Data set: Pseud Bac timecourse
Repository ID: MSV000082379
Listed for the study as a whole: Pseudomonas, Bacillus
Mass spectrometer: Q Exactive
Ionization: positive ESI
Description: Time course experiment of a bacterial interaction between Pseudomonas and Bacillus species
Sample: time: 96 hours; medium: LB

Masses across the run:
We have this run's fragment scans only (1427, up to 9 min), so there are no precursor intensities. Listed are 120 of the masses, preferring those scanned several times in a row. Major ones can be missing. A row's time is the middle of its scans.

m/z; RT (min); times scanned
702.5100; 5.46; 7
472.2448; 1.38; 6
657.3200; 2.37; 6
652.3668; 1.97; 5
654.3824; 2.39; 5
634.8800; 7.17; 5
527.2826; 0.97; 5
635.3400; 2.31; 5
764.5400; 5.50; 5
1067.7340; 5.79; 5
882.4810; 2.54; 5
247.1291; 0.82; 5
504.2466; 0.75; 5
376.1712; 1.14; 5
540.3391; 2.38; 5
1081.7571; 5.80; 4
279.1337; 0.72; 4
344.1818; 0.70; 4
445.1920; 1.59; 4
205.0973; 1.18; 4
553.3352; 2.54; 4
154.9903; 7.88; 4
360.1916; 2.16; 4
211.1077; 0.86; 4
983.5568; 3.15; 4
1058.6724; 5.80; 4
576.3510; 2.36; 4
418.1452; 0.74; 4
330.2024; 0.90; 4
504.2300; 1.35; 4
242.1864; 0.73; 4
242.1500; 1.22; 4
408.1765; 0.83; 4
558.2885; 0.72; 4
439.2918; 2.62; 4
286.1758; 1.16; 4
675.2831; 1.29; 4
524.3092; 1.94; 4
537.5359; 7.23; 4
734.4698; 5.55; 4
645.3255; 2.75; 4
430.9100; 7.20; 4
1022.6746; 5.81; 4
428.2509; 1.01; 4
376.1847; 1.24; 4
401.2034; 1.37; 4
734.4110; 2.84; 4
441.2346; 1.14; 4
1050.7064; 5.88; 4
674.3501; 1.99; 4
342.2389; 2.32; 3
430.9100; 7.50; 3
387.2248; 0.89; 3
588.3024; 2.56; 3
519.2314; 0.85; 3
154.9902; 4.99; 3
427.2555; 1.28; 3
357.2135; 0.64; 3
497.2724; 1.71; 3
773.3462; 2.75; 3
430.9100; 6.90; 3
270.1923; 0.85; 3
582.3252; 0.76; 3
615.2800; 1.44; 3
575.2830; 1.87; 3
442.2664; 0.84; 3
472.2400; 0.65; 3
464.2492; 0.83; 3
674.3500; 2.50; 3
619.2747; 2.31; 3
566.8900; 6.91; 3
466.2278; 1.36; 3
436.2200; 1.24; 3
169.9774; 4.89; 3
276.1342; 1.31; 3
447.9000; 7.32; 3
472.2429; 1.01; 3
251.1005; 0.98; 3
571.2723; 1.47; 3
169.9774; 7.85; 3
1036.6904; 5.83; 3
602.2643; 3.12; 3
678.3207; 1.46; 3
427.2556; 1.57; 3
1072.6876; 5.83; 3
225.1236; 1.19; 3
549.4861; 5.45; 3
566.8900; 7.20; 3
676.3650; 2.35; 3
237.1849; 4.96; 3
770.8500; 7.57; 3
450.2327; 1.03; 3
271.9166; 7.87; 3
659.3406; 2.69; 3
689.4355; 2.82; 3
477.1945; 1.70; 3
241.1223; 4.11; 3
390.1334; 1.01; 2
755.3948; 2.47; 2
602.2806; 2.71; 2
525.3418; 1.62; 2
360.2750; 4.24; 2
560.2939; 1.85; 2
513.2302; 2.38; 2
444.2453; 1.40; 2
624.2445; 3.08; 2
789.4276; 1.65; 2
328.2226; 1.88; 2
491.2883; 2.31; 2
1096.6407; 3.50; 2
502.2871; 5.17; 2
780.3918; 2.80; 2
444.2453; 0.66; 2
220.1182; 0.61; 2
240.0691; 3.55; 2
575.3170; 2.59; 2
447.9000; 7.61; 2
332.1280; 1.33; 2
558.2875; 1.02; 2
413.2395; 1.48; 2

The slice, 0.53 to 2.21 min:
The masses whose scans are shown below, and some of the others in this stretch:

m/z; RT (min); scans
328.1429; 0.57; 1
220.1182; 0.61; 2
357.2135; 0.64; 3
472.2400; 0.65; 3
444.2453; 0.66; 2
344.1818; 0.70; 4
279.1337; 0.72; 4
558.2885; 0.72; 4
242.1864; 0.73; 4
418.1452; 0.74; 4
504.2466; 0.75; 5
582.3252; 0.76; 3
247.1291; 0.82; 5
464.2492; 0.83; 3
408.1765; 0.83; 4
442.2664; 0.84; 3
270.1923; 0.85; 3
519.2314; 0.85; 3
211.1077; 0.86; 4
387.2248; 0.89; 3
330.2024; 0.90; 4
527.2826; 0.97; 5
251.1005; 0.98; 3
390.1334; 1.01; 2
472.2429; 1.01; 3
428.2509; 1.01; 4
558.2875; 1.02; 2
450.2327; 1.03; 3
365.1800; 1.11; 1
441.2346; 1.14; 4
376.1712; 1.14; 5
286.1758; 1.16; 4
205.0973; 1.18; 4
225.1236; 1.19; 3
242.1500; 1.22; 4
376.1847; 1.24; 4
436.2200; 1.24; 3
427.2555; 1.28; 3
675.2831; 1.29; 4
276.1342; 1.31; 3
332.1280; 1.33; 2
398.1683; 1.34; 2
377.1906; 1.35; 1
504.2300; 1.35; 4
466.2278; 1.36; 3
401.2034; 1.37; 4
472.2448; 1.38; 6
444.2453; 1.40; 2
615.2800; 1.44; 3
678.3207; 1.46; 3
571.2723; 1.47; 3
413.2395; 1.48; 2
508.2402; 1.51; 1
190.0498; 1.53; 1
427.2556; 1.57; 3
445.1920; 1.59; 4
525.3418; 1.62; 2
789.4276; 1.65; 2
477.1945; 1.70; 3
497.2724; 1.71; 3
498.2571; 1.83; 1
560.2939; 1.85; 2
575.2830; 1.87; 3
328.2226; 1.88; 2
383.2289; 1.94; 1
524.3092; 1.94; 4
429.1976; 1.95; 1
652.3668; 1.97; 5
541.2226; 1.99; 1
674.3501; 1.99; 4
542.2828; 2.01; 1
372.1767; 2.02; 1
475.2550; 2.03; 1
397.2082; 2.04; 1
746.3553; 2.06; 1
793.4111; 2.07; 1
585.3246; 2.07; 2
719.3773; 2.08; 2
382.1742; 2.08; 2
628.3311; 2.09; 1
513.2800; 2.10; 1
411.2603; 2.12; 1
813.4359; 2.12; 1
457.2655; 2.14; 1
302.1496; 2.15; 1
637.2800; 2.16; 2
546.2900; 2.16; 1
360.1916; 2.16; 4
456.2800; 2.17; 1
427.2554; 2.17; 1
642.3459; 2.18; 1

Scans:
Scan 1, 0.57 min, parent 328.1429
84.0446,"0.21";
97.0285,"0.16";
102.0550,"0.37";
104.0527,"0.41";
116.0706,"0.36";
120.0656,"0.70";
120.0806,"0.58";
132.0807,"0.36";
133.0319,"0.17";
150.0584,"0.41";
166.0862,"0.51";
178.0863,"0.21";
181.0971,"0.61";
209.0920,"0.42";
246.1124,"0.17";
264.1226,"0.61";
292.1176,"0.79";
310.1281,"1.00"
Low-mass fragments fit 132.0807 C9H10N+, 120.0806 C8H10N+, 120.0656 C4H10NO3+, 116.0706 C5H10NO2+, 102.0550 C4H8NO2+, 97.0285 C5H5O2+, 84.0446 C4H6NO+. Often a marker: 120.0806 (phenylalanine immonium), 84.0446 (glutamate or glutamine fragment); isomers are possible.

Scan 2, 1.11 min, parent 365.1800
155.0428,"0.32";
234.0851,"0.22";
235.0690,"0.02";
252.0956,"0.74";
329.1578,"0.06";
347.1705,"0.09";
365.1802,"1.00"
C15H26N4NaO5+; most likely C15H26N4O5 as [M+Na]+. No structure assigned. Confidence 0.99.
Peaks:
- m/z 155.0428 C4H8N2NaO3+
- m/z 234.0851 C9H13N3NaO3+
- m/z 252.0956 C9H15N3NaO4+
- m/z 365.1802 C15H26N4NaO5+ precursor

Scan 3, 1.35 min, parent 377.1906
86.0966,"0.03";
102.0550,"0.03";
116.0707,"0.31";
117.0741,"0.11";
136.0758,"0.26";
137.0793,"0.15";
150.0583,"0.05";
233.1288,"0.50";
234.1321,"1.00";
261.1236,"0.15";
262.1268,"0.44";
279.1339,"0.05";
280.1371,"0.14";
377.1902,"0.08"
Ion formula probably C19H26N3O5+. The selected precursor is its M+1 isotope peak.

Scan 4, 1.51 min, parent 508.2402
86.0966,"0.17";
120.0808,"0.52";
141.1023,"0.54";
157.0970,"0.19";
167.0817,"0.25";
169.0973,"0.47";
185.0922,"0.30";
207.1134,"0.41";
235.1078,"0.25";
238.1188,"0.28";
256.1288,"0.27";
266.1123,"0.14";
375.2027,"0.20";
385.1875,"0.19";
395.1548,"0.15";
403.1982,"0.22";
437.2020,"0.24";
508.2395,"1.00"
C23H34N5O8+; most likely C23H33N5O8 as [M+H]+. No structure assigned. Confidence 0.97. Class: Polypeptides.
Peaks:
- m/z 86.0966 C5H12N+
- m/z 120.0808 C8H10N+
- m/z 141.1023 C7H13N2O+
- m/z 157.0970 C7H13N2O2+
- m/z 167.0817 C8H11N2O2+
- m/z 169.0973 C8H13N2O2+
- m/z 185.0922 C8H13N2O3+
- m/z 207.1134 C11H15N2O2+
- m/z 235.1078 C12H15N2O3+
- m/z 238.1188 C11H16N3O3+
- m/z 256.1288 C11H18N3O4+
- m/z 385.1875 C20H25N4O4+
- m/z 403.1982 C20H27N4O5+
- m/z 437.2020 C20H29N4O7+ loss of C3H5NO
- m/z 508.2395 C23H34N5O8+ precursor
Ranked candidates for C23H33N5O8 [M+H]+:
- CC(N)C(=O)N1CCCC1C(=O)NC(CO)C(=O)NC(Cc1ccccc1)C(=O)NC(CO)C(=O)O (in silico): 0.20
- none of these: 0.80

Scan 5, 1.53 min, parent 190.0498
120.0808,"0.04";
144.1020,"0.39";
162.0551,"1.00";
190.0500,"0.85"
C10H8NO3+; most likely C10H7NO3 as [M+H]+. No structure assigned. Confidence 0.92.
Peaks:
- m/z 162.0551 C9H8NO2+ loss of CO
- m/z 190.0500 C10H8NO3+ precursor
Ranked candidates for C10H7NO3 [M+H]+:
- Kynurenic acid, O=C(O)c1cc(=O)c2ccccc2[nH]1: 0.41
- (8-hydroxyquinolin-2-yl) formate, O=COc1ccc2cccc(O)c2n1: 0.07
- 8-hydroxy-2-quinolinecarboxylic acid, O=C(O)c1ccc2cccc(O)c2n1: 0.03
- none of these: 0.49

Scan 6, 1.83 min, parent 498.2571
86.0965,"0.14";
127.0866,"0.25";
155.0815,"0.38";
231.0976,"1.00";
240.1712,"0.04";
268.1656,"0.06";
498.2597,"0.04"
Ion formula C22H36N5O8+; adduct and structure open. Confidence 0.97.
Peaks:
- m/z 86.0965 C5H12N+
- m/z 127.0866 C6H11N2O+
- m/z 155.0815 C7H11N2O2+
- m/z 231.0976 C9H15N2O5+
- m/z 240.1712 C12H22N3O2+
- m/z 268.1656 C13H22N3O3+
- m/z 498.2597 C22H36N5O8+ precursor

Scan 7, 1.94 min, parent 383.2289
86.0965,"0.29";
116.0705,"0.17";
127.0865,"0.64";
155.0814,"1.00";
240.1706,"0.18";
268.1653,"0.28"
C18H31N4O5+; most likely C18H30N4O5 as [M+H]+. No structure assigned. Confidence 0.98.
Peaks:
- m/z 86.0965 C5H12N+
- m/z 116.0705 C5H10NO2+
- m/z 127.0865 C6H11N2O+
- m/z 155.0814 C7H11N2O2+
- m/z 240.1706 C12H22N3O2+
- m/z 268.1653 C13H22N3O3+
Ranked candidates for C18H30N4O5 [M+H]+:
- CCC(C)C(NC(=O)C1CCCN1C(=O)CN)C(=O)N1CCCC1C(=O)O: 0.18
- CC(C)CC(NC(=O)C1CCCN1C(=O)CN)C(=O)N1CCCC1C(=O)O (in silico): 0.08
- none of these: 0.74

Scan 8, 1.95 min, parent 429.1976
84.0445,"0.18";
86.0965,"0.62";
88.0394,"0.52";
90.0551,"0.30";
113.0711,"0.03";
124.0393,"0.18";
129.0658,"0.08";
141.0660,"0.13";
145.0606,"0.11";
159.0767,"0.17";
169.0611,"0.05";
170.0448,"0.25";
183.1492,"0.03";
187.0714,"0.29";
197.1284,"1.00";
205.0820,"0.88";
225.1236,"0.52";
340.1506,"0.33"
C18H29N4O8+; most likely C18H28N4O8 as [M+H]+. No structure assigned. Confidence 0.99.
Peaks:
- m/z 84.0445 C4H6NO+
- m/z 86.0965 C5H12N+
- m/z 88.0394 C3H6NO2+
- m/z 90.0551 C3H8NO2+
- m/z 124.0393 C6H6NO2+
- m/z 129.0658 C5H9N2O2+
- m/z 141.0660 C6H9N2O2+
- m/z 145.0606 C5H9N2O3+
- m/z 159.0767 C6H11N2O3+
- m/z 169.0611 C7H9N2O3+
- m/z 170.0448 C7H8NO4+
- m/z 187.0714 C7H11N2O4+
- m/z 197.1284 C10H17N2O2+
- m/z 205.0820 C7H13N2O5+
- m/z 225.1236 C11H17N2O3+
- m/z 340.1506 C15H22N3O6+ loss of C3H7NO2

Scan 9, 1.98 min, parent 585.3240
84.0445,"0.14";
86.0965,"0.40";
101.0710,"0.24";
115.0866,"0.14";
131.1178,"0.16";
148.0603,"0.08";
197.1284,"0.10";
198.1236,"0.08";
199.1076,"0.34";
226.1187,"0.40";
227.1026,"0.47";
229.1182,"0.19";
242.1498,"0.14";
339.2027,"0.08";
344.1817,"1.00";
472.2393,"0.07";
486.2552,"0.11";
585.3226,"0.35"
C26H45N6O9+; most likely C26H44N6O9 as [M+H]+. No structure assigned. Confidence 0.97.
Peaks:
- m/z 84.0445 C4H6NO+
- m/z 86.0965 C5H12N+
- m/z 101.0710 C4H9N2O+
- m/z 115.0866 C5H11N2O+
- m/z 131.1178 C6H15N2O+
- m/z 148.0603 C5H10NO4+
- m/z 197.1284 C10H17N2O2+
- m/z 198.1236 C9H16N3O2+
- m/z 199.1076 C9H15N2O3+
- m/z 226.1187 C10H16N3O3+
- m/z 227.1026 C10H15N2O4+
- m/z 229.1182 C10H17N2O4+
- m/z 242.1498 C11H20N3O3+
- m/z 339.2027 C16H27N4O4+
- m/z 344.1817 C15H26N3O6+
- m/z 472.2393 C20H34N5O8+
- m/z 486.2552 C21H36N5O8+ loss of C5H9NO
- m/z 585.3226 C26H45N6O9+ precursor

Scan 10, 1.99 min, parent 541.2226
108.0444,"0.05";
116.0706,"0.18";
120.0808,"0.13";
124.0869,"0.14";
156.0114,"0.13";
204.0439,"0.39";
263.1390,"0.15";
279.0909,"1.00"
Low-mass fragments fit 124.0869 C6H10N3+, 120.0808 C8H10N+, 116.0706 C5H10NO2+. Candidate ion formulas, none certain: C26H33N6O5S+ 0.30.

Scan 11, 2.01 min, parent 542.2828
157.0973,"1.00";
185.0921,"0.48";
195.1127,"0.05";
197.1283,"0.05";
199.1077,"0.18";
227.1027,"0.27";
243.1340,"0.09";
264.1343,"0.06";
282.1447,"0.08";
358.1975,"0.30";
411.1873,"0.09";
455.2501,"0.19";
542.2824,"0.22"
C24H40N5O9+; most likely C24H39N5O9 as [M+H]+. No structure assigned. Confidence 1.00. Class: Polypeptides.
Peaks:
- m/z 157.0973 C7H13N2O2+
- m/z 185.0921 C8H13N2O3+
- m/z 195.1127 C10H15N2O2+
- m/z 197.1283 C10H17N2O2+
- m/z 199.1077 C9H15N2O3+
- m/z 227.1027 C10H15N2O4+
- m/z 243.1340 C11H19N2O4+
- m/z 264.1343 C13H18N3O3+
- m/z 282.1447 C13H20N3O4+
- m/z 358.1975 C16H28N3O6+
- m/z 411.1873 C18H27N4O7+
- m/z 455.2501 C21H35N4O7+ loss of C3H5NO2
- m/z 542.2824 C24H40N5O9+ precursor
Ranked candidates for C24H39N5O9 [M+H]+:
- CC(C)CC(NC(=O)C(CCC(=O)O)NC(=O)C1CCCN1C(=O)C1CCCN1C(=O)C(N)CO)C(=O)O (in silico): 0.12
- CCC(C)C(NC(=O)C(CCC(=O)O)NC(=O)C1CCCN1C(=O)C1CCCN1C(=O)C(N)CO)C(=O)O (in silico): 0.08
- none of these: 0.80

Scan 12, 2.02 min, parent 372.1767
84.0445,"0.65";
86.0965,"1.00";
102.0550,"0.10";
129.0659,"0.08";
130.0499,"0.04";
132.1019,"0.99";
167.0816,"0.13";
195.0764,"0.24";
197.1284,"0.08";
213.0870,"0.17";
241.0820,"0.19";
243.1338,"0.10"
Ion formula C16H26N3O7+; adduct and structure open. Confidence 1.00.
Peaks:
- m/z 84.0445 C4H6NO+
- m/z 86.0965 C5H12N+
- m/z 102.0550 C4H8NO2+
- m/z 129.0659 C5H9N2O2+
- m/z 132.1019 C6H14NO2+
- m/z 167.0816 C8H11N2O2+
- m/z 195.0764 C9H11N2O3+
- m/z 197.1284 C10H17N2O2+
- m/z 213.0870 C9H13N2O4+
- m/z 241.0820 C10H13N2O5+
- m/z 243.1338 C11H19N2O4+
Ranked candidates for C16H27N3O8 [M+H-H2O]+:
- Glu-Glu-Leu, CC(C)CC(NC(=O)C(CCC(=O)O)NC(=O)C(N)CCC(=O)O)C(=O)O: 0.10
- Glu-Glu-Ile, CCC(C)C(NC(=O)C(CCC(=O)O)NC(=O)C(N)CCC(=O)O)C(=O)O: 0.04
- none of these: 0.86

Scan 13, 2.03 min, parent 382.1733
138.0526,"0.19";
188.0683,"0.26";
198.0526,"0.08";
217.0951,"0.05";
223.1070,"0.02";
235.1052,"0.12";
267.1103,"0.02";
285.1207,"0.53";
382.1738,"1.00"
Likely Pro-Phe-Pro, O=C(NC(Cc1ccccc1)C(=O)N1CCCC1C(=O)O)C1CCCN1 or a close isomer (C19H25N3O4, [M+Na]+). Confidence 0.71.
Peaks:
- m/z 138.0526 C5H9NNaO2+
- m/z 188.0683 C9H11NNaO2+
- m/z 198.0526 C10H9NNaO2+
- m/z 217.0951 C10H14N2NaO2+
- m/z 235.1052 C10H16N2NaO3+
- m/z 267.1103 C14H16N2NaO2+
- m/z 285.1207 C14H18N2NaO3+ loss of C5H7NO
- m/z 382.1738 C19H25N3NaO4+ precursor

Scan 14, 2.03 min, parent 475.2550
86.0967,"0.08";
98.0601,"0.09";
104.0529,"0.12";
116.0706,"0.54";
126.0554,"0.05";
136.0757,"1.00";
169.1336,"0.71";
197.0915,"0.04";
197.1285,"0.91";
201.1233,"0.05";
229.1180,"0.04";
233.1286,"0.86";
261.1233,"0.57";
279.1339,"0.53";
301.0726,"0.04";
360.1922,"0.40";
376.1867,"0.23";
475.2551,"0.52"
C24H35N4O6+; most likely C24H34N4O6 as [M+H]+. No structure assigned. Confidence 1.00.
Peaks:
- m/z 86.0967 C5H12N+
- m/z 98.0601 C5H8NO+
- m/z 116.0706 C5H10NO2+
- m/z 126.0554 C6H8NO2+
- m/z 136.0757 C8H10NO+
- m/z 169.1336 C9H17N2O+
- m/z 197.1285 C10H17N2O2+
- m/z 201.1233 C9H17N2O3+
- m/z 233.1286 C13H17N2O2+
- m/z 261.1233 C14H17N2O3+
- m/z 279.1339 C14H19N2O4+
- m/z 360.1922 C19H26N3O4+
- m/z 376.1867 C19H26N3O5+ loss of C5H9NO
- m/z 475.2551 C24H35N4O6+ precursor
Ranked candidates for C24H34N4O6 [M+H]+:
- CC(C)C(N)C(=O)N1CCCC1C(=O)NC(Cc1ccc(O)cc1)C(=O)N1CCCC1C(=O)O (in silico): 0.23
- none of these: 0.77

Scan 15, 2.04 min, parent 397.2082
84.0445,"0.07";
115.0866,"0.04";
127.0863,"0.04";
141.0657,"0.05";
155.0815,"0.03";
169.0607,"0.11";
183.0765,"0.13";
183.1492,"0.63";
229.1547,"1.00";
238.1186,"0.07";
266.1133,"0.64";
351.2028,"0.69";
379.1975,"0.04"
C18H29N4O6+; most likely C18H28N4O6 as [M+H]+. No structure assigned. Confidence 0.96.
Peaks:
- m/z 84.0445 C4H6NO+
- m/z 141.0657 C6H9N2O2+
- m/z 169.0607 C7H9N2O3+
- m/z 183.0765 C8H11N2O3+
- m/z 183.1492 C10H19N2O+
- m/z 229.1547 C11H21N2O3+
- m/z 238.1186 C11H16N3O3+
- m/z 266.1133 C12H16N3O4+
- m/z 351.2028 C17H27N4O4+ loss of CH2O2
Ranked candidates for C18H28N4O6 [M+H]+:
- CCC(C)C(NC(=O)C1CCCN1C(=O)CNC(=O)C1CCC(=O)N1)C(=O)O (in silico): 0.18
- CC(C)CC(NC(=O)C1CCCN1C(=O)CNC(=O)C1CCC(=O)N1)C(=O)O (in silico): 0.05
- none of these: 0.77

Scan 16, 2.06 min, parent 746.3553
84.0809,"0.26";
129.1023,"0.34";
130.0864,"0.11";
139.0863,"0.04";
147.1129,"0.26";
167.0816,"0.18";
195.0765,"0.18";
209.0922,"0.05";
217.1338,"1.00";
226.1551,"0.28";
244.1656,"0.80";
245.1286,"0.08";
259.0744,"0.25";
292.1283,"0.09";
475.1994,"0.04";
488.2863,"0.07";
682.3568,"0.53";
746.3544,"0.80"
C35H52N7O9S+; most likely C35H51N7O9S as [M+H]+. No structure assigned. Confidence 0.96. Class: Polypeptides.
Peaks:
- m/z 84.0809 C5H10N+
- m/z 129.1023 C6H13N2O+
- m/z 130.0864 C6H12NO2+
- m/z 139.0863 C7H11N2O+
- m/z 147.1129 C6H15N2O2+
- m/z 167.0816 C8H11N2O2+
- m/z 195.0765 C9H11N2O3+
- m/z 209.0922 C10H13N2O3+
- m/z 217.1338 C13H17N2O+
- m/z 226.1551 C11H20N3O2+
- m/z 244.1656 C11H22N3O3+
- m/z 245.1286 C14H17N2O2+
- m/z 259.0744 C10H15N2O4S+
- m/z 475.1994 C22H35O9S+
- m/z 682.3568 C34H48N7O8+ loss of CH4OS
- m/z 746.3544 C35H52N7O9S+ precursor
Ranked candidates for C35H51N7O9S [M+H]+:
- CS(=O)CCC(NC(=O)C1CCC(=O)N1)C(=O)N1CCCC1C(=O)NC(Cc1ccccc1)C(=O)N1CCCC1C(=O)NC(CCCCN)C(=O)O (in silico): 0.21
- none of these: 0.79

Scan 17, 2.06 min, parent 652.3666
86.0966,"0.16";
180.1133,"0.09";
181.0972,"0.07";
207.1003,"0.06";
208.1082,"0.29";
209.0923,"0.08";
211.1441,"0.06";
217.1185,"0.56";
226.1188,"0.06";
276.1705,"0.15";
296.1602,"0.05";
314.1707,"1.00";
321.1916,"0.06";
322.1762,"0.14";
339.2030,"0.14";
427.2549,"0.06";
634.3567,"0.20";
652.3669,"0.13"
C30H50N7O9+; most likely C30H49N7O9 as [M+H]+. No structure assigned. Confidence 0.98. Class: Polypeptides.
Peaks:
- m/z 86.0966 C5H12N+
- m/z 180.1133 C9H14N3O+
- m/z 181.0972 C9H13N2O2+
- m/z 208.1082 C10H14N3O2+
- m/z 209.0923 C10H13N2O3+
- m/z 211.1441 C11H19N2O2+
- m/z 217.1185 C9H17N2O4+
- m/z 226.1188 C10H16N3O3+
- m/z 276.1705 C15H22N3O2+
- m/z 296.1602 C14H22N3O4+
- m/z 314.1707 C14H24N3O5+
- m/z 322.1762 C16H24N3O4+
- m/z 339.2030 C16H27N4O4+
- m/z 427.2549 C20H35N4O6+
- m/z 634.3567 C30H48N7O8+ loss of H2O
- m/z 652.3669 C30H50N7O9+ precursor
Ranked candidates for C30H49N7O9 [M+H]+:
- CC(C)CC(NC(=O)C1CCCN1C(=O)C(N)CCC(N)=O)C(=O)N1CCCC1C(=O)N1CCCC1C(=O)NC(C(=O)O)C(C)O (in silico): 0.16
- none of these: 0.84

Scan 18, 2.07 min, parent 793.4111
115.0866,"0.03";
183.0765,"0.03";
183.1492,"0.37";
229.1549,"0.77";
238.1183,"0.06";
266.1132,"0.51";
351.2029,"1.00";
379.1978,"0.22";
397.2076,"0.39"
Elutes with scan 15, and the two masses fit one molecule, C18H28N4O6, as [M+H]+ there and [2M+H]+ here. The ion is then C36H57N8O12+.
Peaks:
- m/z 183.1492 C10H19N2O+
- m/z 229.1549 C11H21N2O3+
- m/z 238.1183 C11H16N3O3+
- m/z 266.1132 C12H16N3O4+
- m/z 351.2029 C17H27N4O4+
- m/z 379.1978 C18H27N4O5+
Ranked candidates for C18H28N4O6 [2M+H]+:
- CCC(C)C(NC(=O)C1CCCN1C(=O)CNC(=O)C1CCC(=O)N1)C(=O)O (in silico): 0.19
- CC(C)CC(NC(=O)C1CCCN1C(=O)CNC(=O)C1CCC(=O)N1)C(=O)O (in silico): 0.03
- none of these: 0.78

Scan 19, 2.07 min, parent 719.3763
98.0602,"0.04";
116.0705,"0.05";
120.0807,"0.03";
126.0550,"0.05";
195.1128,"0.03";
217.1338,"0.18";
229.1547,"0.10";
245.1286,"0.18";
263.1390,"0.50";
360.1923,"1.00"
Elutes with scan 13, and together they fit one molecule, C19H25N3O4, as [M+Na]+ there and [2M+H]+ here. The ion is then C38H51N6O8+.
Peaks:
- m/z 116.0705 C5H10NO2+
- m/z 126.0550 C6H8NO2+
- m/z 217.1338 C13H17N2O+
- m/z 229.1547 C11H21N2O3+
- m/z 245.1286 C14H17N2O2+
- m/z 263.1390 C14H19N2O3+
- m/z 360.1923 C19H26N3O4+

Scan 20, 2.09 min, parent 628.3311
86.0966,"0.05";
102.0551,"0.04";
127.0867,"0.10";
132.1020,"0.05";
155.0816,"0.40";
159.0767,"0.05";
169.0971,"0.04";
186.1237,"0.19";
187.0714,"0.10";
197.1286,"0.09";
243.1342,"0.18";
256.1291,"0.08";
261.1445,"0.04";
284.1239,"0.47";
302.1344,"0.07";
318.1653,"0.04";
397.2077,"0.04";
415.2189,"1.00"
C27H46N7O10+; most likely C27H45N7O10 as [M+H]+. No structure assigned. Confidence 0.98.
Peaks:
- m/z 86.0966 C5H12N+
- m/z 127.0867 C6H11N2O+
- m/z 132.1020 C6H14NO2+
- m/z 155.0816 C7H11N2O2+
- m/z 159.0767 C6H11N2O3+
- m/z 186.1237 C8H16N3O2+
- m/z 187.0714 C7H11N2O4+
- m/z 197.1286 C10H17N2O2+
- m/z 243.1342 C11H19N2O4+
- m/z 256.1291 C11H18N3O4+
- m/z 284.1239 C12H18N3O5+
- m/z 302.1344 C12H20N3O6+
- m/z 318.1653 C13H24N3O6+
- m/z 415.2189 C18H31N4O7+
Ranked candidates for C27H45N7O10 [M+H]+:
- CCC(C)C(NC(=O)C(CCC(=O)O)NC(=O)CNC(=O)C1CCCN1C(=O)C(NC(=O)C(N)CC(N)=O)C(C)C)C(=O)O (in silico): 0.08
- CC(C)CC(NC(=O)C(CCC(=O)O)NC(=O)CNC(=O)C1CCCN1C(=O)C(NC(=O)C(N)CC(N)=O)C(C)C)C(=O)O (in silico): 0.03
- none of these: 0.89

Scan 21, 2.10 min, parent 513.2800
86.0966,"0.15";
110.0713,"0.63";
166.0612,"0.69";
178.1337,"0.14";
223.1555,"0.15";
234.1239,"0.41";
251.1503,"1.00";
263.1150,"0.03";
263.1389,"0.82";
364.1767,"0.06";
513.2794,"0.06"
C26H37N6O5+; most likely C26H36N6O5 as [M+H]+. No structure assigned. Confidence 1.00. Class: Polypeptides.
Peaks:
- m/z 86.0966 C5H12N+
- m/z 110.0713 C5H8N3+
- m/z 166.0612 C7H8N3O2+
- m/z 178.1337 C10H16N3+
- m/z 223.1555 C11H19N4O+
- m/z 234.1239 C12H16N3O2+
- m/z 251.1503 C12H19N4O2+
- m/z 263.1389 C14H19N2O3+
- m/z 364.1767 C20H22N5O2+
- m/z 513.2794 C26H37N6O5+ precursor
Ranked candidates for C26H36N6O5 [M+H]+:
- Angiotensin I/II (5-8), CCC(C)C(N)C(=O)NC(Cc1cnc[nH]1)C(=O)N1CCCC1C(=O)NC(Cc1ccccc1)C(=O)O: 0.34
- CC(C)CC(N)C(=O)NC(Cc1cnc[nH]1)C(=O)N1CCCC1C(=O)NC(Cc1ccccc1)C(=O)O (in silico): 0.11
- none of these: 0.55

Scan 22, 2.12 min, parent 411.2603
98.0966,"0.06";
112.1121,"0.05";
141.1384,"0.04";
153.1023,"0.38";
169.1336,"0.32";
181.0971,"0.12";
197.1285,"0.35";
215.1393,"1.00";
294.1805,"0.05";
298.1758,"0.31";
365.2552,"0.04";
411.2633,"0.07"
C20H35N4O5+; most likely C20H34N4O5 as [M+H]+. No structure assigned. Confidence 0.96. Class: Polypeptides.
Peaks:
- m/z 98.0966 C6H12N+
- m/z 112.1121 C7H14N+
- m/z 141.1384 C8H17N2+
- m/z 153.1023 C8H13N2O+
- m/z 169.1336 C9H17N2O+
- m/z 181.0971 C9H13N2O2+
- m/z 197.1285 C10H17N2O2+
- m/z 215.1393 C10H19N2O3+
- m/z 294.1805 C15H24N3O3+
- m/z 298.1758 C14H24N3O4+
- m/z 365.2552 C19H33N4O3+ loss of CH2O2
- m/z 411.2633 C20H35N4O5+ precursor

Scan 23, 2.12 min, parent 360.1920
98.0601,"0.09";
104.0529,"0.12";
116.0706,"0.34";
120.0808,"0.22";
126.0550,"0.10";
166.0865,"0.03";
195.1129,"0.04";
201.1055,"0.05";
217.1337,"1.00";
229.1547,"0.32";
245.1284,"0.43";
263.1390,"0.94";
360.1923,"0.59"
Appears at about the same time as scan 13, and together they fit one molecule, C19H25N3O4, as [M+Na]+ there and [M+H]+ here. So this ion is probably C19H26N3O4+.
Peaks:
- m/z 98.0601 C5H8NO+
- m/z 116.0706 C5H10NO2+
- m/z 120.0808 C8H10N+
- m/z 126.0550 C6H8NO2+
- m/z 195.1129 C10H15N2O2+
- m/z 217.1337 C13H17N2O+
- m/z 229.1547 C11H21N2O3+
- m/z 245.1284 C14H17N2O2+
- m/z 263.1390 C14H19N2O3+ loss of C5H7NO
- m/z 360.1923 C19H26N3O4+ precursor

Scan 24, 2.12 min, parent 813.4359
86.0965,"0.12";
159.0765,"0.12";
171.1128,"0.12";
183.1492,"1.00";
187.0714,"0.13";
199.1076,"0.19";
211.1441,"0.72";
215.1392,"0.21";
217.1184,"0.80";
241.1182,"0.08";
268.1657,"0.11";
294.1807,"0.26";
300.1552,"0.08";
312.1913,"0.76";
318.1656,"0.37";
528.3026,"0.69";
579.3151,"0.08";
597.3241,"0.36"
C36H61N8O13+; most likely C36H60N8O13 as [M+H]+. No structure assigned. Confidence 0.96.
Peaks:
- m/z 86.0965 C5H12N+
- m/z 159.0765 C6H11N2O3+
- m/z 171.1128 C8H15N2O2+
- m/z 183.1492 C10H19N2O+
- m/z 187.0714 C7H11N2O4+
- m/z 199.1076 C9H15N2O3+
- m/z 211.1441 C11H19N2O2+
- m/z 215.1392 C10H19N2O3+
- m/z 217.1184 C9H17N2O4+
- m/z 241.1182 C11H17N2O4+
- m/z 268.1657 C13H22N3O3+
- m/z 294.1807 C15H24N3O3+
- m/z 300.1552 C13H22N3O5+
- m/z 312.1913 C15H26N3O4+
- m/z 318.1656 C13H24N3O6+

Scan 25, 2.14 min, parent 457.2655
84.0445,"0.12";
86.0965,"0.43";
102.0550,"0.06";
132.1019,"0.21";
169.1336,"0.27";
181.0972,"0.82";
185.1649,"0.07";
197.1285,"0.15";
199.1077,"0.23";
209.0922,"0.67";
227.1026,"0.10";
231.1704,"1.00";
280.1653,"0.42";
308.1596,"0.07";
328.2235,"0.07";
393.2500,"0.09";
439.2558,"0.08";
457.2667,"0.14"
C21H37N4O7+; most likely C21H36N4O7 as [M+H]+. No structure assigned. Confidence 0.99.
Peaks:
- m/z 84.0445 C4H6NO+
- m/z 86.0965 C5H12N+
- m/z 102.0550 C4H8NO2+
- m/z 132.1019 C6H14NO2+
- m/z 169.1336 C9H17N2O+
- m/z 181.0972 C9H13N2O2+
- m/z 185.1649 C10H21N2O+
- m/z 197.1285 C10H17N2O2+
- m/z 199.1077 C9H15N2O3+
- m/z 209.0922 C10H13N2O3+
- m/z 227.1026 C10H15N2O4+
- m/z 231.1704 C11H23N2O3+
- m/z 280.1653 C14H22N3O3+
- m/z 328.2235 C16H30N3O4+
- m/z 393.2500 C20H33N4O4+ loss of CH2O2 + H2O
- m/z 439.2558 C21H35N4O6+ loss of H2O
- m/z 457.2667 C21H37N4O7+ precursor
Ranked candidates for C21H36N4O7 [M+H]+:
- CC(C)CC(NC(=O)C(NC(=O)C1CCCN1C(=O)C(N)CCC(=O)O)C(C)C)C(=O)O (in silico): 0.06
- CCC(C)C(NC(=O)C(NC(=O)C1CCCN1C(=O)C(N)CCC(=O)O)C(C)C)C(=O)O (in silico): 0.05
- none of these: 0.89

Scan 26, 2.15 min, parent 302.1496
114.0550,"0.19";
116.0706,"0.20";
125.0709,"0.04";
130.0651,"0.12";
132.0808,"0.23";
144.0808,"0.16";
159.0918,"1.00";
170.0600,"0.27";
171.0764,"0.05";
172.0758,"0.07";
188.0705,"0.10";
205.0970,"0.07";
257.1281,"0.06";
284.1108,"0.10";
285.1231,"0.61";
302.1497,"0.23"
Tentative: trp-pro (C16H19N3O3, [M+H]+), NC(Cc1c[nH]c2ccccc12)C(=O)N1CCCC1C(=O)O, or a close isomer.
Peaks:
- m/z 132.0808 C9H10N+
- m/z 144.0808 C10H10N+
- m/z 159.0918 C10H11N2+
- m/z 170.0600 C11H8NO+
- m/z 257.1281 C15H17N2O2+ loss of CH3NO
- m/z 285.1231 C16H17N2O3+ loss of NH3
- m/z 302.1497 C16H20N3O3+ precursor

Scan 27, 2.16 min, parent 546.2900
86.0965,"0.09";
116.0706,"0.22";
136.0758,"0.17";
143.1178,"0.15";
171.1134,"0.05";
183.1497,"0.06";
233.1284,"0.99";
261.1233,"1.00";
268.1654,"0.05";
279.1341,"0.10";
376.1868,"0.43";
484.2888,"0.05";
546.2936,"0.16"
C27H40N5O7+; most likely C27H39N5O7 as [M+H]+. No structure assigned. Confidence 0.96.
Peaks:
- m/z 86.0965 C5H12N+
- m/z 116.0706 C5H10NO2+
- m/z 136.0758 C8H10NO+
- m/z 143.1178 C7H15N2O+
- m/z 171.1134 C8H15N2O2+
- m/z 183.1497 C10H19N2O+
- m/z 233.1284 C13H17N2O2+
- m/z 261.1233 C14H17N2O3+
- m/z 268.1654 C13H22N3O3+
- m/z 279.1341 C14H19N2O4+
- m/z 376.1868 C19H26N3O5+
- m/z 546.2936 C27H40N5O7+ precursor
Ranked candidates for C27H39N5O7 [M+H]+:
- CC(N)C(=O)NC(C(=O)N1CCCC1C(=O)NC(Cc1ccc(O)cc1)C(=O)N1CCCC1C(=O)O)C(C)C: 0.09
- CCC(C)C(NC(=O)CN)C(=O)N1CCCC1C(=O)NC(Cc1ccc(O)cc1)C(=O)N1CCCC1C(=O)O (in silico): 0.03
- none of these: 0.88

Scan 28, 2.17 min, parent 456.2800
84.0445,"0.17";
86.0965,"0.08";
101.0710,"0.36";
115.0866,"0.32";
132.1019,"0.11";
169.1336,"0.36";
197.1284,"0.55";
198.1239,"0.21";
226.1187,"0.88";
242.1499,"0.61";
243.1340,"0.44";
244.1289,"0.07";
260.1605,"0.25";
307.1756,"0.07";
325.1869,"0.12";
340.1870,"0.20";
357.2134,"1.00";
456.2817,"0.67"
C21H38N5O6+; most likely C21H37N5O6 as [M+H]+. No structure assigned. Confidence 1.00.
Peaks:
- m/z 84.0445 C4H6NO+
- m/z 86.0965 C5H12N+
- m/z 101.0710 C4H9N2O+
- m/z 115.0866 C5H11N2O+
- m/z 132.1019 C6H14NO2+
- m/z 169.1336 C9H17N2O+
- m/z 197.1284 C10H17N2O2+
- m/z 198.1239 C9H16N3O2+
- m/z 226.1187 C10H16N3O3+
- m/z 242.1499 C11H20N3O3+
- m/z 243.1340 C11H19N2O4+
- m/z 244.1289 C10H18N3O4+
- m/z 260.1605 C11H22N3O4+
- m/z 325.1869 C15H25N4O4+
- m/z 340.1870 C16H26N3O5+
- m/z 357.2134 C16H29N4O5+ loss of C5H9NO
- m/z 456.2817 C21H38N5O6+ precursor
Ranked candidates for C21H37N5O6 [M+H]+:
- CC(C)CC(NC(=O)C(CCC(N)=O)NC(=O)C1CCCN1C(=O)C(N)C(C)C)C(=O)O (in silico): 0.15
- CCC(C)C(NC(=O)C(CCC(N)=O)NC(=O)C1CCCN1C(=O)C(N)C(C)C)C(=O)O (in silico): 0.05
- none of these: 0.80

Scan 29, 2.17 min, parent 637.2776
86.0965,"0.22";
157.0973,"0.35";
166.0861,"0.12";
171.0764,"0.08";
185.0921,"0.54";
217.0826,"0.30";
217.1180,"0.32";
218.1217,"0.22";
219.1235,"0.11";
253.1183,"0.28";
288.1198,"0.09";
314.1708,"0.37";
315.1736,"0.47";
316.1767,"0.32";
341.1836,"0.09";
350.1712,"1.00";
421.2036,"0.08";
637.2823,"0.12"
Ion formula C30H42N6NaO6S+; adduct and structure open. This ion alone may not settle the call. Confidence 0.95.
Peaks:
- m/z 86.0965 C5H12N+
- m/z 157.0973 C7H13N2O2+
- m/z 166.0861 C9H12NO2+
- m/z 171.0764 C7H11N2O3+
- m/z 185.0921 C8H13N2O3+
- m/z 314.1708 C14H24N3O5+
- m/z 316.1767 C16H22N5O2+
- m/z 341.1836 C18H26N2NaO3+
- m/z 637.2823 C30H42N6NaO6S+ precursor

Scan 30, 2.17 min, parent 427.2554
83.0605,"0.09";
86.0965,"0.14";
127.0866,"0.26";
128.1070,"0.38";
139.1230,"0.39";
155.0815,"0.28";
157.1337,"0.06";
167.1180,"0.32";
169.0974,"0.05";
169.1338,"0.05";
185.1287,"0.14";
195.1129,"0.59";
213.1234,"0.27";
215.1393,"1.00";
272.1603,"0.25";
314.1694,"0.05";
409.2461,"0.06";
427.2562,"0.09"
Ion formula C20H35N4O6+; adduct and structure open. Confidence 0.96.
Peaks:
- m/z 83.0605 C4H7N2+
- m/z 86.0965 C5H12N+
- m/z 127.0866 C6H11N2O+
- m/z 128.1070 C7H14NO+
- m/z 139.1230 C8H15N2+
- m/z 155.0815 C7H11N2O2+
- m/z 157.1337 C8H17N2O+
- m/z 167.1180 C9H15N2O+
- m/z 169.0974 C8H13N2O2+
- m/z 169.1338 C9H17N2O+
- m/z 185.1287 C9H17N2O2+
- m/z 195.1129 C10H15N2O2+
- m/z 213.1234 C10H17N2O3+
- m/z 215.1393 C10H19N2O3+
- m/z 272.1603 C12H22N3O4+
- m/z 409.2461 C20H33N4O5+ loss of H2O
- m/z 427.2562 C20H35N4O6+ precursor

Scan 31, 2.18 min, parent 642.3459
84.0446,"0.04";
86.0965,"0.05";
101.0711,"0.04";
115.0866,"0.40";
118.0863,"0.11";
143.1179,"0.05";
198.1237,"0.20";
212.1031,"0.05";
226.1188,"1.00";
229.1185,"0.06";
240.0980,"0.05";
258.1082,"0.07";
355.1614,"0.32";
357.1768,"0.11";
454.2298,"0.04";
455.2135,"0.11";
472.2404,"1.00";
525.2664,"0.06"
C28H48N7O10+; most likely C28H47N7O10 as [M+H]+. No structure assigned. Confidence 1.00. Class: Polypeptides.
Peaks:
- m/z 84.0446 C4H6NO+
- m/z 86.0965 C5H12N+
- m/z 115.0866 C5H11N2O+
- m/z 118.0863 C5H12NO2+
- m/z 143.1179 C7H15N2O+
- m/z 198.1237 C9H16N3O2+
- m/z 212.1031 C9H14N3O3+
- m/z 226.1188 C10H16N3O3+
- m/z 229.1185 C10H17N2O4+
- m/z 240.0980 C10H14N3O4+
- m/z 258.1082 C10H16N3O5+
- m/z 355.1614 C15H23N4O6+
- m/z 454.2298 C20H32N5O7+
- m/z 455.2135 C20H31N4O8+
- m/z 472.2404 C20H34N5O8+
- m/z 525.2664 C23H37N6O8+
Ranked candidates for C28H47N7O10 [M+H]+:
- CCC(C)C(NC(=O)CN)C(=O)N1CCCC1C(=O)NC(CCC(N)=O)C(=O)NC(CCC(=O)O)C(=O)NC(C(=O)O)C(C)C (in silico): 0.10
- none of these: 0.90

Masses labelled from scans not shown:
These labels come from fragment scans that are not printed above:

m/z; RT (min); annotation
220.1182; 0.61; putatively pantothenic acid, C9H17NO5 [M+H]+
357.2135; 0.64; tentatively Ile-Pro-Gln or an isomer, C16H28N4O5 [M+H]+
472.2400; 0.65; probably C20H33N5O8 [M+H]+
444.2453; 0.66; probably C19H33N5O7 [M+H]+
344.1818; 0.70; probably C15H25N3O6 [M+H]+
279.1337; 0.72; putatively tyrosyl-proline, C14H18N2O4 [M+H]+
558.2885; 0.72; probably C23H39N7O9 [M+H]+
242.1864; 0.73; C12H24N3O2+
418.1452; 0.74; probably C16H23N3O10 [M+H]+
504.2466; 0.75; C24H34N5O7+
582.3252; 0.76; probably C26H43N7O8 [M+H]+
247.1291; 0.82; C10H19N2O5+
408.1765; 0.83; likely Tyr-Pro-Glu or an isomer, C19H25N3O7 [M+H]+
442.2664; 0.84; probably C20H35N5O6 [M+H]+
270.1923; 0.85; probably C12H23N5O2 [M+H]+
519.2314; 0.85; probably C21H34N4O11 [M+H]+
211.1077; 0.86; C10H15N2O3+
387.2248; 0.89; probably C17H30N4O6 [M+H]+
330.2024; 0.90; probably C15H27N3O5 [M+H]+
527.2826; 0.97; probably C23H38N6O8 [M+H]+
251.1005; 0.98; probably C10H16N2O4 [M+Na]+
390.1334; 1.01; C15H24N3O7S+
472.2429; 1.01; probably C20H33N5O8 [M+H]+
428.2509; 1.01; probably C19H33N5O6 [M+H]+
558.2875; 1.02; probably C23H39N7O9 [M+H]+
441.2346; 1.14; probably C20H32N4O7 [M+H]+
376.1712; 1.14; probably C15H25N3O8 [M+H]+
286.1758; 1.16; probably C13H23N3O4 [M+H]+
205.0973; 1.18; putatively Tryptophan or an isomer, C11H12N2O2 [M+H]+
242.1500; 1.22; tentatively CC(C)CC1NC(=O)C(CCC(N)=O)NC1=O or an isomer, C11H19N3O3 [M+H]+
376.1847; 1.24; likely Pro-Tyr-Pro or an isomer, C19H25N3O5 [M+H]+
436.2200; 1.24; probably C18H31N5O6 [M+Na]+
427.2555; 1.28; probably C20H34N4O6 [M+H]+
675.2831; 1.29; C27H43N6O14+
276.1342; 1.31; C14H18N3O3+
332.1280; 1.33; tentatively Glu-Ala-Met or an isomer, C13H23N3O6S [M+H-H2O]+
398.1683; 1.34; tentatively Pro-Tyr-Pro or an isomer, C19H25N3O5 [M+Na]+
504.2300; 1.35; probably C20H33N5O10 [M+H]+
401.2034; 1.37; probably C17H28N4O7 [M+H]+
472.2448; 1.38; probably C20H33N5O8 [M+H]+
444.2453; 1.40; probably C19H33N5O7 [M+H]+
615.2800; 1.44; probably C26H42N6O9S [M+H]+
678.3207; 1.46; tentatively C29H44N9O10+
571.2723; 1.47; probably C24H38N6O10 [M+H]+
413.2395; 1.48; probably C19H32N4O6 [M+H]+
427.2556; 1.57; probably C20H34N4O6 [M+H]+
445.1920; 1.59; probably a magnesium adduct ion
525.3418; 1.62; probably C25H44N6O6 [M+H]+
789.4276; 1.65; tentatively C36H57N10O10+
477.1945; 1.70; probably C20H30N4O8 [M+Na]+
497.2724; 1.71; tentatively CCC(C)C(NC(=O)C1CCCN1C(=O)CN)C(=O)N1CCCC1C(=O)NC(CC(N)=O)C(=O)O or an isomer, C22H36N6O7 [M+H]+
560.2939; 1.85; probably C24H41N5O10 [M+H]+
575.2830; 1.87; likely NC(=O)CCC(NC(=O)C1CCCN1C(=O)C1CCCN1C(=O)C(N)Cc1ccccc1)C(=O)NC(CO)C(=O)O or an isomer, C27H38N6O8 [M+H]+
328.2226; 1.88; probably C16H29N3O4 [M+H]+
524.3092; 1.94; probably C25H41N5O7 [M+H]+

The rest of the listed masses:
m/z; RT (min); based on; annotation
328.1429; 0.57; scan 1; unknown
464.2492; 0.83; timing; probably [M+Na]+ of the molecule that gives 442.2664 (C20H35N5O6)
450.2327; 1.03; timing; probably [M+Na]+ of the molecule that gives 428.2509 (C19H33N5O6)
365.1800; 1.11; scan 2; probably C15H26N4O5 [M+Na]+
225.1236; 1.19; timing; probably [M+H-NH3]+ of the molecule that gives 242.1500 (tentatively CC(C)CC1NC(=O)C(CCC(N)=O)NC1=O or an isomer)
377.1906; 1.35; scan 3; perhaps an isotope peak of C19H26N3O5+
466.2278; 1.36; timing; probably [M+Na]+ of the molecule that gives 444.2453 (C19H33N5O7)
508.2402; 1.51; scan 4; probably C23H33N5O8 [M+H]+
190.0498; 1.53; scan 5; probably C10H7NO3 [M+H]+
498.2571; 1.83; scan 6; C22H36N5O8+
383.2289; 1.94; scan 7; probably C18H30N4O5 [M+H]+
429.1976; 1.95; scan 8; probably C18H28N4O8 [M+H]+
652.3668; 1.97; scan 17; probably C30H49N7O9 [M+H]+
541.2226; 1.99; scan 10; unknown
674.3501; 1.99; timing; probably [M+Na]+ of the molecule that gives 652.3668 (C30H49N7O9)
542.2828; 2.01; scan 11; probably C24H39N5O9 [M+H]+
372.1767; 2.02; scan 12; C16H26N3O7+
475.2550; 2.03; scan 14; probably C24H34N4O6 [M+H]+
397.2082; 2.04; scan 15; probably C18H28N4O6 [M+H]+
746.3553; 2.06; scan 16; probably C35H51N7O9S [M+H]+
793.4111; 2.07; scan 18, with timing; probably [2M+H]+ of the molecule that gives 397.2082 (C18H28N4O6)
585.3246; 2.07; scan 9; probably C26H44N6O9 [M+H]+
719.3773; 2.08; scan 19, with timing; probably [2M+H]+ of the molecule that gives 382.1742 (likely Pro-Phe-Pro or an isomer)
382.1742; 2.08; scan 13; likely Pro-Phe-Pro or an isomer, C19H25N3O4 [M+Na]+
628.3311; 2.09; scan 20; probably C27H45N7O10 [M+H]+
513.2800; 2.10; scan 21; probably C26H36N6O5 [M+H]+
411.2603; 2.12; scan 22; probably C20H34N4O5 [M+H]+
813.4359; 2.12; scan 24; probably C36H60N8O13 [M+H]+
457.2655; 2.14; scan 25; probably C21H36N4O7 [M+H]+
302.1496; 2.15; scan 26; tentatively trp-pro or an isomer, C16H19N3O3 [M+H]+
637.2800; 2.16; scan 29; probably C30H42N6NaO6S+
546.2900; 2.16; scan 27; probably C27H39N5O7 [M+H]+
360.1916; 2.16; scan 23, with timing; probably [M+H]+ of the molecule that gives 382.1742 (likely Pro-Phe-Pro or an isomer)
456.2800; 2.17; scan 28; probably C21H37N5O6 [M+H]+
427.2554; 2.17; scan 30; C20H35N4O6+
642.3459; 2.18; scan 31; probably C28H47N7O10 [M+H]+

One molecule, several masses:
- At 0.84 min, 2 masses probably come from one molecule, C20H35N5O6: 442.2664 [M+H]+ and 464.2492 [M+Na]+.
- At 1.01 min, 2 masses probably come from one molecule, C19H33N5O6: 428.2509 [M+H]+ and 450.2327 [M+Na]+.
- At 1.22 min, 2 masses probably come from one molecule, tentatively CC(C)CC1NC(=O)C(CCC(N)=O)NC1=O or an isomer (C11H19N3O3): 242.1500 [M+H]+ and 225.1236 [M+H-NH3]+.
- At 1.40 min, 2 masses probably come from one molecule, C19H33N5O7: 444.2453 [M+H]+ and 466.2278 [M+Na]+.
- At 1.97 min, 2 masses probably come from one molecule, C30H49N7O9: 652.3668 [M+H]+ and 674.3501 [M+Na]+.
- At 2.04 min, 2 masses probably come from one molecule, C18H28N4O6: 397.2082 [M+H]+ and 793.4111 [2M+H]+.
- At 2.08 min, 3 masses probably come from one molecule, likely Pro-Phe-Pro or an isomer (C19H25N3O4): 382.1742 [M+Na]+, 360.1916 [M+H]+ and 719.3773 [2M+H]+.